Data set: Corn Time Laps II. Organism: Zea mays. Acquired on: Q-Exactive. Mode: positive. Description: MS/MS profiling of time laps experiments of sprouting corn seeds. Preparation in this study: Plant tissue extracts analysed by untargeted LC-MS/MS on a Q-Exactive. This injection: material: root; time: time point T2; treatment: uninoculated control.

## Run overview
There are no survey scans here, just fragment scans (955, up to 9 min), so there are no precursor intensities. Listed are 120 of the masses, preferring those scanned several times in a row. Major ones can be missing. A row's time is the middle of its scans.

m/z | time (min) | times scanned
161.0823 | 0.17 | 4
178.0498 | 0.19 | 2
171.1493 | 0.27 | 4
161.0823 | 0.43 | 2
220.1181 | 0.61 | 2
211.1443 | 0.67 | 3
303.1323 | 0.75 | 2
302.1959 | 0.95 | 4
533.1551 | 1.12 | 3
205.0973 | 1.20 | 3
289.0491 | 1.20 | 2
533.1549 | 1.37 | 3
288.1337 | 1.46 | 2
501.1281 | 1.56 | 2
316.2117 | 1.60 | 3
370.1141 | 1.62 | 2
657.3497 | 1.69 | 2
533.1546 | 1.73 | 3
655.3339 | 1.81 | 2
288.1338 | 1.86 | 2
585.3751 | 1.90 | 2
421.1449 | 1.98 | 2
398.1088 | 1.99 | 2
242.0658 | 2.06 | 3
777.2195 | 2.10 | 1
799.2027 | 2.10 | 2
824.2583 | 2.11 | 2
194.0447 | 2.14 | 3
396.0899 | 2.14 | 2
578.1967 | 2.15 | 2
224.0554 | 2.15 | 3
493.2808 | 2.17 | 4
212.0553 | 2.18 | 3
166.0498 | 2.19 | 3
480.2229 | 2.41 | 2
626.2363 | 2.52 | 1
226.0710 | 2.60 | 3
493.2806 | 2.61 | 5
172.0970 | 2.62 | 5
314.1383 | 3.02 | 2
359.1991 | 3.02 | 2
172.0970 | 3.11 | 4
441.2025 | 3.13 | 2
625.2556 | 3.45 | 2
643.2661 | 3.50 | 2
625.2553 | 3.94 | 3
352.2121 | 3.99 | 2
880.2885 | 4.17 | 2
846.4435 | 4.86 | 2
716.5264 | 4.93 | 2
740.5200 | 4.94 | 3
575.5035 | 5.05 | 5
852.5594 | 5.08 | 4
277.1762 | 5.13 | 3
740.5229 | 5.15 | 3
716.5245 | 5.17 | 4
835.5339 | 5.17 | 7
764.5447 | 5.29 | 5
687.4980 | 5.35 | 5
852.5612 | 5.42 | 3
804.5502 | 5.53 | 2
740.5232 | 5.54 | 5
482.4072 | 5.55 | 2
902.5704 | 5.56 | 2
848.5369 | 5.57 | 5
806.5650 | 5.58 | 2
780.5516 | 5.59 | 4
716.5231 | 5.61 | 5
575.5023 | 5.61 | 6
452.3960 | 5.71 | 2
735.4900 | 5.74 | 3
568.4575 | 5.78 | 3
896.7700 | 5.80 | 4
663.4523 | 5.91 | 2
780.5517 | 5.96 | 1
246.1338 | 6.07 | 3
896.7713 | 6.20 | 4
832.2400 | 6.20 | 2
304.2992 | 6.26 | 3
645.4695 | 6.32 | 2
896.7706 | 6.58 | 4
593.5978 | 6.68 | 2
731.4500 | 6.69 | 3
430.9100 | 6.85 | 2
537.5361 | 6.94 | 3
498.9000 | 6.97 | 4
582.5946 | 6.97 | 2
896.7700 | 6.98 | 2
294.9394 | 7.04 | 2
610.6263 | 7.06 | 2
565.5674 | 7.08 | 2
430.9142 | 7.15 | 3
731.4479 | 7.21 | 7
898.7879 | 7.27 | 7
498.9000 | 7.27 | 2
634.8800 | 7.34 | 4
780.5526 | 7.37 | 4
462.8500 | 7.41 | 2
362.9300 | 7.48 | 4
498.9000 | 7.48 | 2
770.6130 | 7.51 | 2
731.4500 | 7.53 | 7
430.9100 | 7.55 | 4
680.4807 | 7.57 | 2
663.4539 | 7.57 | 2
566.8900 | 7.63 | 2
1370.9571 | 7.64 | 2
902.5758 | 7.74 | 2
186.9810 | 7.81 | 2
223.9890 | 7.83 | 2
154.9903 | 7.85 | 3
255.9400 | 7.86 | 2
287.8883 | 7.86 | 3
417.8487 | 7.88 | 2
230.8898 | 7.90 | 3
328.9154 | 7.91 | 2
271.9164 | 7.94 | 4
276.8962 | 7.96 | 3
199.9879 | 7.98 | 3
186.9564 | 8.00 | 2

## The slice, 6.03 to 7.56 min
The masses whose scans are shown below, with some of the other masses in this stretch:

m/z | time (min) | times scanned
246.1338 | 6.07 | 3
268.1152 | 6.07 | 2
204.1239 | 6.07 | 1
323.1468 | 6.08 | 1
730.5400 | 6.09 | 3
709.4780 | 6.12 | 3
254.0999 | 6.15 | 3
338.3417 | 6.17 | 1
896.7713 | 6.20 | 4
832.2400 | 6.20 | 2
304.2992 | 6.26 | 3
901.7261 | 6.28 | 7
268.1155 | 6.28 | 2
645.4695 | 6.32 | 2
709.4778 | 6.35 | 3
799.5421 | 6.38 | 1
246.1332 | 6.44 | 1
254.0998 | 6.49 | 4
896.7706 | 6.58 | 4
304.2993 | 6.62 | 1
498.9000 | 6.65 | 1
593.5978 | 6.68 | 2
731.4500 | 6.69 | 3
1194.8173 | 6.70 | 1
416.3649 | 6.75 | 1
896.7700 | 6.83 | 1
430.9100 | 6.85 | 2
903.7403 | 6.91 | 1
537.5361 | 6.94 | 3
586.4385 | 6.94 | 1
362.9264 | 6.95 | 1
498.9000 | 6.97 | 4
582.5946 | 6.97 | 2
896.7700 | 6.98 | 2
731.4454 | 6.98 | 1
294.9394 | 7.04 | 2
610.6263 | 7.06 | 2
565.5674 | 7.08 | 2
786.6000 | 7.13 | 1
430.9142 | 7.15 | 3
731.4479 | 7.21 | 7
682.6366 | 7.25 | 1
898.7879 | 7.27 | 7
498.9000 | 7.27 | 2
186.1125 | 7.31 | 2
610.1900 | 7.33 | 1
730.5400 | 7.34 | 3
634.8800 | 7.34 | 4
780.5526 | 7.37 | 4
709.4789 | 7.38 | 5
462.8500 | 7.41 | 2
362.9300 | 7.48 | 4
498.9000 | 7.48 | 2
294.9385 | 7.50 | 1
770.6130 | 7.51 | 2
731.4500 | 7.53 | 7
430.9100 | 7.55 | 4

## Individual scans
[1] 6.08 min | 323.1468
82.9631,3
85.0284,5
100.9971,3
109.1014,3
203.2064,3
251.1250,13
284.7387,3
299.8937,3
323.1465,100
Ion formula probably C15H24NaO6+. Estimated probability 0.71.
Ranked candidates for C15H24O6 [M+Na]+:
2-[2-(2-prop-2-enoyloxypropoxy)propoxy]propyl prop-2-enoate, C=CC(=O)OCC(C)OCC(C)OCC(C)OC(=O)C=C 0.11
something else 0.89
Fragment ions:
323.1465 = precursor
251.1250 = C12H20NaO4+ (loss of C3H4O2)
109.1014 = C8H13+
85.0284 = C4H5O2+

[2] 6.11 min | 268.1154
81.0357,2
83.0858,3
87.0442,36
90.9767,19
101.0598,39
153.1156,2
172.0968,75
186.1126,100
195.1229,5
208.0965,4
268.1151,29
Ion C11H19NNaO5+, likely [M+Na]+ of C11H19NO5; structure open. Estimated probability 0.85. Class: Carboxylic acids and derivatives. This ion alone may not settle the call.
Fragment ions:
268.1151 = precursor
186.1126 = C9H16NO3+ (loss of C2H3NaO2)
172.0968 = C8H14NO3+ (loss of C3H5NaO2)
101.0598 = C5H9O2+ (loss of C6H10NNaO3)
87.0442 = C4H7O2+ (loss of C7H12NNaO3)

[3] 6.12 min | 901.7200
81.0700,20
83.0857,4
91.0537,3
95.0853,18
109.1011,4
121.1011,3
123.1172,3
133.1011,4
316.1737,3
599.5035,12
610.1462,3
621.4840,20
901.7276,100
Ion formula probably C57H98NaO6+.
Fragment ions:
901.7276 = precursor
621.4840 = C39H66NaO4+
133.1011 = C10H13+
123.1172 = C9H15+
121.1011 = C9H13+
109.1011 = C8H13+
95.0853 = C7H11+
91.0537 = C7H7+
83.0857 = C6H11+
81.0700 = C6H9+

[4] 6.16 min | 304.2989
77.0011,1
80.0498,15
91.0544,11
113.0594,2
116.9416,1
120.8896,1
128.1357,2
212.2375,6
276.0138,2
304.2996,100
Tentatively Benzododecinium, CCCCCCCCCCCC[N+](C)(C)Cc1ccccc1 or a related isomer (C21H38N, [M]+). Estimated probability 0.67.
Fragment ions:
304.2996 = precursor
212.2375 = C14H30N+ (loss of C7H8)
91.0544 = C7H7+
80.0498 = C5H6N+

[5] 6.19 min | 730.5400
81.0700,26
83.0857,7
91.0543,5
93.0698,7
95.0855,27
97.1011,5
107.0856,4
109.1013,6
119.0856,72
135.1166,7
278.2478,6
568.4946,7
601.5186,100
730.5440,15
Ion formula probably C40H77NO8P+. Estimated probability 0.86. Class: Glycerophospholipids. This scan alone may not settle the call.
Fragment ions:
730.5440 = precursor
601.5186 = C39H69O4+
568.4946 = C34H66NO5+ (loss of C6H11O3P)
278.2478 = C18H32NO+
135.1166 = C10H15+
119.0856 = C9H11+
109.1013 = C8H13+
107.0856 = C8H11+
97.1011 = C7H13+
95.0855 = C7H11+
93.0698 = C7H9+
91.0543 = C7H7+
83.0857 = C6H11+
81.0700 = C6H9+

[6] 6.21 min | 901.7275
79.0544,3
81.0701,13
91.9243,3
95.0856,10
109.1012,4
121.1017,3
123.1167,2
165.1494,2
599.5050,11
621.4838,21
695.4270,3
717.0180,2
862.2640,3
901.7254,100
Ion formula probably C57H98NaO6+.
Fragment ions:
901.7254 = precursor
621.4838 = C39H66NaO4+
599.5050 = C39H67O4+
123.1167 = C9H15+
121.1017 = C9H13+
109.1012 = C8H13+
95.0856 = C7H11+
81.0701 = C6H9+
79.0544 = C6H7+

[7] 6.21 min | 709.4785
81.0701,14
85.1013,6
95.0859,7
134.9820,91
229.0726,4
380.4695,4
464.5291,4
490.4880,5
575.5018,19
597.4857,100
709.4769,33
Ion C38H71NaO8P+, likely [M+Na]+ of C38H71O8P; structure open. Estimated probability 0.98. Class: Glycerophospholipids.
Fragment ions:
709.4769 = precursor
134.9820 = CH5NaO4P+
95.0859 = C7H11+
85.1013 = C6H13+
81.0701 = C6H9+

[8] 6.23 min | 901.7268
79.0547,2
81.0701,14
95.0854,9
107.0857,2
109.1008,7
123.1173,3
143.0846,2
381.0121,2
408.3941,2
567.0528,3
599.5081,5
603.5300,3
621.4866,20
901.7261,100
Ion formula probably C57H98NaO6+.
Fragment ions:
901.7261 = precursor
603.5300 = C37H72NaO4+
143.0846 = C11H11+
123.1173 = C9H15+
109.1008 = C8H13+
107.0857 = C8H11+
95.0854 = C7H11+
81.0701 = C6H9+
79.0547 = C6H7+

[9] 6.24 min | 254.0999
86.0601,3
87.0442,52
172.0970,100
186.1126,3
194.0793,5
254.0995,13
[M+Na]+ of C10H17NO5; best candidate, uncertain: 2-[acetyl(2-acetyloxyethyl)amino]ethyl acetate, CC(=O)OCCN(CCOC(C)=O)C(C)=O. Estimated probability 0.65. Class: Carboxylic acids and derivatives.
Ranked candidates for C10H17NO5 [M+Na]+:
2-[acetyl(2-acetyloxyethyl)amino]ethyl acetate, CC(=O)OCCN(CCOC(C)=O)C(C)=O 0.65
something else 0.35
Fragment ions:
254.0995 = precursor
194.0793 = C8H13NNaO3+ (loss of C2H4O2)
172.0970 = C8H14NO3+ (loss of C2H3NaO2)
87.0442 = C4H7O2+ (loss of C6H10NNaO3)

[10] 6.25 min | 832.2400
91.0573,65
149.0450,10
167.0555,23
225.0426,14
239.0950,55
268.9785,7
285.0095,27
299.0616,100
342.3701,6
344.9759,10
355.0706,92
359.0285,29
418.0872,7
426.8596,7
Likely siloxane background ion. Estimated probability 0.95.

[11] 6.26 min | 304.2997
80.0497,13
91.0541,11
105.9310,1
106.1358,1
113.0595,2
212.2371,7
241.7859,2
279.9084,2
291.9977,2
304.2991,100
Tentatively Benzododecinium, CCCCCCCCCCCC[N+](C)(C)Cc1ccccc1 or a related isomer (C21H38N, [M]+). Estimated probability 0.66.
Fragment ions:
304.2991 = precursor
212.2371 = C14H30N+ (loss of C7H8)
91.0541 = C7H7+
80.0497 = C5H6N+

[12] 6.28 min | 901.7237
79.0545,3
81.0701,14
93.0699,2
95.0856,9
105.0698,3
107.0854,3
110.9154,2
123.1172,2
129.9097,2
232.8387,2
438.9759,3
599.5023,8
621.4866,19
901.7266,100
Ion formula probably C57H98NaO6+.
Fragment ions:
901.7266 = precursor
123.1172 = C9H15+
107.0854 = C8H11+
105.0698 = C8H9+
95.0856 = C7H11+
93.0699 = C7H9+
81.0701 = C6H9+
79.0545 = C6H7+

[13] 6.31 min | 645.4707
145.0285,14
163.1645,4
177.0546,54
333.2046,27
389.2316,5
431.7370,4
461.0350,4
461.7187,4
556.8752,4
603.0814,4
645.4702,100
Ion formula probably C39H65O7+. This scan alone may not settle the call. Estimated probability 0.70.
Fragment ions:
645.4702 = precursor
389.2316 = C23H33O5+
177.0546 = C10H9O3+
145.0285 = C9H5O2+

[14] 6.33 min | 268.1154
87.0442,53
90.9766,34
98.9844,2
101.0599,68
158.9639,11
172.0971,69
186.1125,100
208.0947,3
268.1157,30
Ion formula probably C11H19NNaO5+. This ion alone may not settle the call. Estimated probability 0.69.
Fragment ions:
268.1157 = precursor
186.1125 = C9H16NO3+ (loss of C2H3NaO2)
172.0971 = C8H14NO3+ (loss of C3H5NaO2)
101.0599 = C5H9O2+ (loss of C6H10NNaO3)
87.0442 = C4H7O2+ (loss of C7H12NNaO3)

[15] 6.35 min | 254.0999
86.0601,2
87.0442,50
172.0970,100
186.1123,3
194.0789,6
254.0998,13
[M+Na]+ of C10H17NO5; best candidate, uncertain: 2-[acetyl(2-acetyloxyethyl)amino]ethyl acetate, CC(=O)OCCN(CCOC(C)=O)C(C)=O. Estimated probability 0.65. Class: Carboxylic acids and derivatives.
Ranked candidates for C10H17NO5 [M+Na]+:
2-[acetyl(2-acetyloxyethyl)amino]ethyl acetate, CC(=O)OCCN(CCOC(C)=O)C(C)=O 0.65
something else 0.35
Fragment ions:
254.0998 = precursor
194.0789 = C8H13NNaO3+ (loss of C2H4O2)
172.0970 = C8H14NO3+ (loss of C2H3NaO2)
87.0442 = C4H7O2+ (loss of C6H10NNaO3)

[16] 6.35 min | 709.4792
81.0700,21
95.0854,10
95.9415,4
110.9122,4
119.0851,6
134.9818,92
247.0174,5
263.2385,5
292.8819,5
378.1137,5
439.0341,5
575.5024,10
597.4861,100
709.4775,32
Ion C38H71NaO8P+, likely [M+Na]+ of C38H71O8P; structure open. Estimated probability 0.96. Class: Glycerophospholipids.
Fragment ions:
709.4775 = precursor
134.9818 = CH5NaO4P+
119.0851 = C9H11+
95.0854 = C7H11+
81.0700 = C6H9+

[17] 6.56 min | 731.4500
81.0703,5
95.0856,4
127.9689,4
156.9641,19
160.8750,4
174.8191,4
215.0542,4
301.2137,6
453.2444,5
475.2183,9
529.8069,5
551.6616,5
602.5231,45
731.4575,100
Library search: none. No confident formula. By mass alone: 95.0856 C7H11+, 81.0703 C6H9+.

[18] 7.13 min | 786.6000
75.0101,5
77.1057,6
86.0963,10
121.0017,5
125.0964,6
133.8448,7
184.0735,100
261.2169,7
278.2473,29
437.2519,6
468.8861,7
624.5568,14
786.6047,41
PC 36:2, C44H84NO8P, [M+H]+; phosphatidylcholine by its class-specific fragments.
Fragment ions:
786.6047 = precursor
624.5568 = C38H74NO5+ (loss of C6H11O3P)
278.2473 = C18H32NO+
184.0735 = C5H15NO4P+
125.0964 = C8H13O+
86.0963 = C5H12N+

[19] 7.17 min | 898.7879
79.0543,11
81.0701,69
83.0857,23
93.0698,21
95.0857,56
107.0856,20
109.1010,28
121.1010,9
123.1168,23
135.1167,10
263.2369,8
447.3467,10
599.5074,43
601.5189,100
Level 3: TG 54:5 | C57H100O6 | [M+NH4]+.
Fragment ions:
601.5189 = C39H69O4+
447.3467 = C28H47O4+
263.2369 = C18H31O+
135.1167 = C10H15+
123.1168 = C9H15+
121.1010 = C9H13+
109.1010 = C8H13+
107.0856 = C8H11+
95.0857 = C7H11+
93.0698 = C7H9+
83.0857 = C6H11+
81.0701 = C6H9+
79.0543 = C6H7+

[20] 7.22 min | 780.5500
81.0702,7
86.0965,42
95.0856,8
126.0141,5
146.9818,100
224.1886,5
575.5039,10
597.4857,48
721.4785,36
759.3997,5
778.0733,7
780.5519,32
Ion C42H80NNaO8P+, likely [M+Na]+ of C42H80NO8P; structure open. Estimated probability 0.97. Class: Glycerophospholipids.
Fragment ions:
780.5519 = precursor
721.4785 = C39H71NaO8P+ (loss of C3H9N)
575.5039 = C37H67O4+
146.9818 = C2H5NaO4P+
95.0856 = C7H11+
86.0965 = C5H12N+
81.0702 = C6H9+

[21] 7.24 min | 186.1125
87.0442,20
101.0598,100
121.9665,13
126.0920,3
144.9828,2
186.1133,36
Composition C9H16NO3+; not identified further. Estimated probability 0.99.
Fragment ions:
186.1133 = precursor
101.0598 = C5H9O2+ (loss of C4H7NO)
87.0442 = C4H7O2+ (loss of C5H9NO)

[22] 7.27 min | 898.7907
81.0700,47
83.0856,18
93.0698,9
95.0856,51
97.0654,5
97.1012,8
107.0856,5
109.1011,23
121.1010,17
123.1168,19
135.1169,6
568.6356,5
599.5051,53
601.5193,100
triacylglycerol; TG 54:5; C57H100O6; [M+NH4]+.
Fragment ions:
601.5193 = C39H69O4+
599.5051 = C39H67O4+
135.1169 = C10H15+
123.1168 = C9H15+
121.1010 = C9H13+
109.1011 = C8H13+
107.0856 = C8H11+
97.1012 = C7H13+
97.0654 = C6H9O+
95.0856 = C7H11+
93.0698 = C7H9+
83.0856 = C6H11+
81.0700 = C6H9+

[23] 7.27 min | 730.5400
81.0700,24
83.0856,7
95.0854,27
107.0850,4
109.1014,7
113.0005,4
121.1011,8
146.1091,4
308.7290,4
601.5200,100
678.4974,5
Composition C40H77NO8P+; not identified further. Estimated probability 0.92. Class: Glycerophospholipids.
Fragment ions:
601.5200 = C39H69O4+
121.1011 = C9H13+
113.0005 = CH6O4P+
109.1014 = C8H13+
107.0850 = C8H11+
95.0854 = C7H11+
83.0856 = C6H11+
81.0700 = C6H9+

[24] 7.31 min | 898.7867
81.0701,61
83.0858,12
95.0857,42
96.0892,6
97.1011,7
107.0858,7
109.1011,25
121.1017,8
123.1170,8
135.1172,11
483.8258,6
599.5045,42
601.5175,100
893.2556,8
[M+NH4]+ of TG 54:5, C57H100O6 (rule-based lipid annotation).
Fragment ions:
601.5175 = C39H69O4+
599.5045 = C39H67O4+
135.1172 = C10H15+
123.1170 = C9H15+
121.1017 = C9H13+
109.1011 = C8H13+
107.0858 = C8H11+
97.1011 = C7H13+
95.0857 = C7H11+
83.0858 = C6H11+
81.0701 = C6H9+

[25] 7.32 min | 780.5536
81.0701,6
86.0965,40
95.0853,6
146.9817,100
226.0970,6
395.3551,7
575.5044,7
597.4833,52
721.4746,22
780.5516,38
Ion C42H80NNaO8P+, likely [M+Na]+ of C42H80NO8P; structure open. Estimated probability 0.98. Class: Glycerophospholipids.
Fragment ions:
780.5516 = precursor
575.5044 = C37H67O4+
146.9817 = C2H5NaO4P+
95.0853 = C7H11+
86.0965 = C5H12N+
81.0701 = C6H9+

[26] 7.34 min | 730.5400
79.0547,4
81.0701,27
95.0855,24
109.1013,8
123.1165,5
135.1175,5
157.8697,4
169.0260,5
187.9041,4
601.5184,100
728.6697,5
Composition C40H77NO8P+; not identified further. Estimated probability 0.92. Class: Glycerophospholipids.
Fragment ions:
601.5184 = C39H69O4+
169.0260 = C4H10O5P+
135.1175 = C10H15+
123.1165 = C9H15+
109.1013 = C8H13+
95.0855 = C7H11+
81.0701 = C6H9+
79.0547 = C6H7+

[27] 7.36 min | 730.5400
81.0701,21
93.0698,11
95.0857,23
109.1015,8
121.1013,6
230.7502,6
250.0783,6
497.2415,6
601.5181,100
Composition C40H77NO8P+; not identified further. Estimated probability 0.92. Class: Glycerophospholipids.
Fragment ions:
601.5181 = C39H69O4+
121.1013 = C9H13+
109.1015 = C8H13+
95.0857 = C7H11+
93.0698 = C7H9+
81.0701 = C6H9+

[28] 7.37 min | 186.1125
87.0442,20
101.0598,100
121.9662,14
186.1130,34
Composition C9H16NO3+; not identified further. Estimated probability 0.99.
Fragment ions:
186.1130 = precursor
101.0598 = C5H9O2+ (loss of C4H7NO)
87.0442 = C4H7O2+ (loss of C5H9NO)

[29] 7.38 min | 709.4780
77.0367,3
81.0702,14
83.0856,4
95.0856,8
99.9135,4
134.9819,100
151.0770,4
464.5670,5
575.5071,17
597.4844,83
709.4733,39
Ion C38H71NaO8P+, likely [M+Na]+ of C38H71O8P; structure open. Estimated probability 0.98. Class: Glycerophospholipids.
Fragment ions:
709.4733 = precursor
134.9819 = CH5NaO4P+
95.0856 = C7H11+
81.0702 = C6H9+

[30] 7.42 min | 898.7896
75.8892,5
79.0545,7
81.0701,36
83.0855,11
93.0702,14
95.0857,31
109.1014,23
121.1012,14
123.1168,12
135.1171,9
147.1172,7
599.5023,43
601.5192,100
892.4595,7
Lipid: TG 54:5 (C57H100O6, [M+NH4]+).
Fragment ions:
601.5192 = C39H69O4+
599.5023 = C39H67O4+
147.1172 = C11H15+
135.1171 = C10H15+
123.1168 = C9H15+
121.1012 = C9H13+
109.1014 = C8H13+
95.0857 = C7H11+
93.0702 = C7H9+
83.0855 = C6H11+
81.0701 = C6H9+
79.0545 = C6H7+

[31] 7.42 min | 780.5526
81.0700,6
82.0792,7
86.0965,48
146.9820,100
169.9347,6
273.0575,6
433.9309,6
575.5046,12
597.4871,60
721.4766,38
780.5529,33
Ion C42H80NNaO8P+, likely [M+Na]+ of C42H80NO8P; structure open. Estimated probability 0.97. Class: Glycerophospholipids.
Fragment ions:
780.5529 = precursor
721.4766 = C39H71NaO8P+ (loss of C3H9N)
575.5046 = C37H67O4+
146.9820 = C2H5NaO4P+
86.0965 = C5H12N+
81.0700 = C6H9+

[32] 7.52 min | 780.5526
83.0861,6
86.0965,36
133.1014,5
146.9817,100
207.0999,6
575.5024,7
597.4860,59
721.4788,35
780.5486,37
Ion C42H80NNaO8P+, likely [M+Na]+ of C42H80NO8P; structure open. Estimated probability 0.97. Class: Glycerophospholipids.
Fragment ions:
780.5486 = precursor
721.4788 = C39H71NaO8P+ (loss of C3H9N)
207.0999 = C10H16NaO3+
146.9817 = C2H5NaO4P+
133.1014 = C10H13+
86.0965 = C5H12N+
83.0861 = C6H11+

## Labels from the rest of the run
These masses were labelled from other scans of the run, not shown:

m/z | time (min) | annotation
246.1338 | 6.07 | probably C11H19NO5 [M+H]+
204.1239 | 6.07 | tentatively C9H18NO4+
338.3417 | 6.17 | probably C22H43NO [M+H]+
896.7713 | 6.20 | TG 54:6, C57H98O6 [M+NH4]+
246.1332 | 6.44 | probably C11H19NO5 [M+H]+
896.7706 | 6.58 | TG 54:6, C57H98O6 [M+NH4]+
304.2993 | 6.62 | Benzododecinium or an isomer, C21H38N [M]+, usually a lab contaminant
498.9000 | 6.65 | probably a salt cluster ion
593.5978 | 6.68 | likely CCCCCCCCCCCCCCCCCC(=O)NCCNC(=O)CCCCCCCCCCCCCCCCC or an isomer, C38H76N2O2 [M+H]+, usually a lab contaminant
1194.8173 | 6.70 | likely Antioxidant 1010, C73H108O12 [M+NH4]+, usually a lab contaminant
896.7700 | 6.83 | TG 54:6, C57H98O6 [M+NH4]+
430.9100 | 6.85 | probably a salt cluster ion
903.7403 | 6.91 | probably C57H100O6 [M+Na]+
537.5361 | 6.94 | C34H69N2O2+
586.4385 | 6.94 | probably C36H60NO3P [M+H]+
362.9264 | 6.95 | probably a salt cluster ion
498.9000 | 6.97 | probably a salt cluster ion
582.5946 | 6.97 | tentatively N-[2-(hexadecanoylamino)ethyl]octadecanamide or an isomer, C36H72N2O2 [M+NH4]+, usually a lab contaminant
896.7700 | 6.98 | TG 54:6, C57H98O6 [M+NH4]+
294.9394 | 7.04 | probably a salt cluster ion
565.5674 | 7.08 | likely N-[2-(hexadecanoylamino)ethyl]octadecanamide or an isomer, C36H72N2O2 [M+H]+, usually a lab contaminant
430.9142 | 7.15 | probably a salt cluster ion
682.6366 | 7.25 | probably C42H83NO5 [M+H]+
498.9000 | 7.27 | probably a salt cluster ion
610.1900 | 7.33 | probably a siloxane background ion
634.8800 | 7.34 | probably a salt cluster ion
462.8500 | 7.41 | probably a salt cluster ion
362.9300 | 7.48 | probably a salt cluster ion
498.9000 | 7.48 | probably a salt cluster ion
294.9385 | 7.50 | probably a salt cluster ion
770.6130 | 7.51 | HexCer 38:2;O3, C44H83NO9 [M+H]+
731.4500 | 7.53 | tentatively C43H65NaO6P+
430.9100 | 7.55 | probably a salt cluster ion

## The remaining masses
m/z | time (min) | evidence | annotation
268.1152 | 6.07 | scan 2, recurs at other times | probably C11H19NO5 [M+Na]+ (perhaps background, or a peak's tail)
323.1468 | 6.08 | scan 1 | tentatively C15H24NaO6+
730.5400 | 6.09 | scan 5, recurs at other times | tentatively C40H77NO8P+ (perhaps background, or a peak's tail)
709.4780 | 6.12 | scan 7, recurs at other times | probably C38H71O8P [M+Na]+ (perhaps background, or a peak's tail)
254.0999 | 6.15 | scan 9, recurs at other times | tentatively 2-[acetyl(2-acetyloxyethyl)amino]ethyl acetate, C10H17NO5 [M+Na]+, usually a lab contaminant (perhaps background, or a peak's tail)
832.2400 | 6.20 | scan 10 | probably a siloxane background ion
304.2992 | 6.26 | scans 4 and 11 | tentatively Benzododecinium or an isomer, C21H38N [M]+, usually a lab contaminant
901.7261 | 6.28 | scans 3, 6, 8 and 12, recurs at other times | tentatively C57H98NaO6+ (perhaps background, or a peak's tail)
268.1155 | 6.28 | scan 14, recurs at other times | tentatively C11H19NNaO5+ (perhaps background, or a peak's tail)
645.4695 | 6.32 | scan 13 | tentatively C39H65O7+
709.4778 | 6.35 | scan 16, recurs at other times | probably C38H71O8P [M+Na]+ (perhaps background, or a peak's tail)
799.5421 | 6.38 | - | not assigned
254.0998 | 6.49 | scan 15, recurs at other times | tentatively 2-[acetyl(2-acetyloxyethyl)amino]ethyl acetate, C10H17NO5 [M+Na]+, usually a lab contaminant (perhaps background, or a peak's tail)
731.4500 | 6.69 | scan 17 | not assigned
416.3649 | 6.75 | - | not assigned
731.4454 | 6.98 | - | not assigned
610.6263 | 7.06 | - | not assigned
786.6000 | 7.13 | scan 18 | PC 36:2, C44H84NO8P [M+H]+
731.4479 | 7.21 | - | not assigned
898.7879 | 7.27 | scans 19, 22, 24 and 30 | TG 54:5, C57H100O6 [M+NH4]+
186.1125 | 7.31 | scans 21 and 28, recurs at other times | C9H16NO3+ (perhaps background, or a peak's tail)
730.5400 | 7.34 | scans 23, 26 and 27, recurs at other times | C40H77NO8P+ (perhaps background, or a peak's tail)
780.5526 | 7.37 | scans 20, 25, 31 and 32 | probably C42H80NO8P [M+Na]+
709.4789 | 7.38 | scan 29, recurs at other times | probably C38H71O8P [M+Na]+ (perhaps background, or a peak's tail)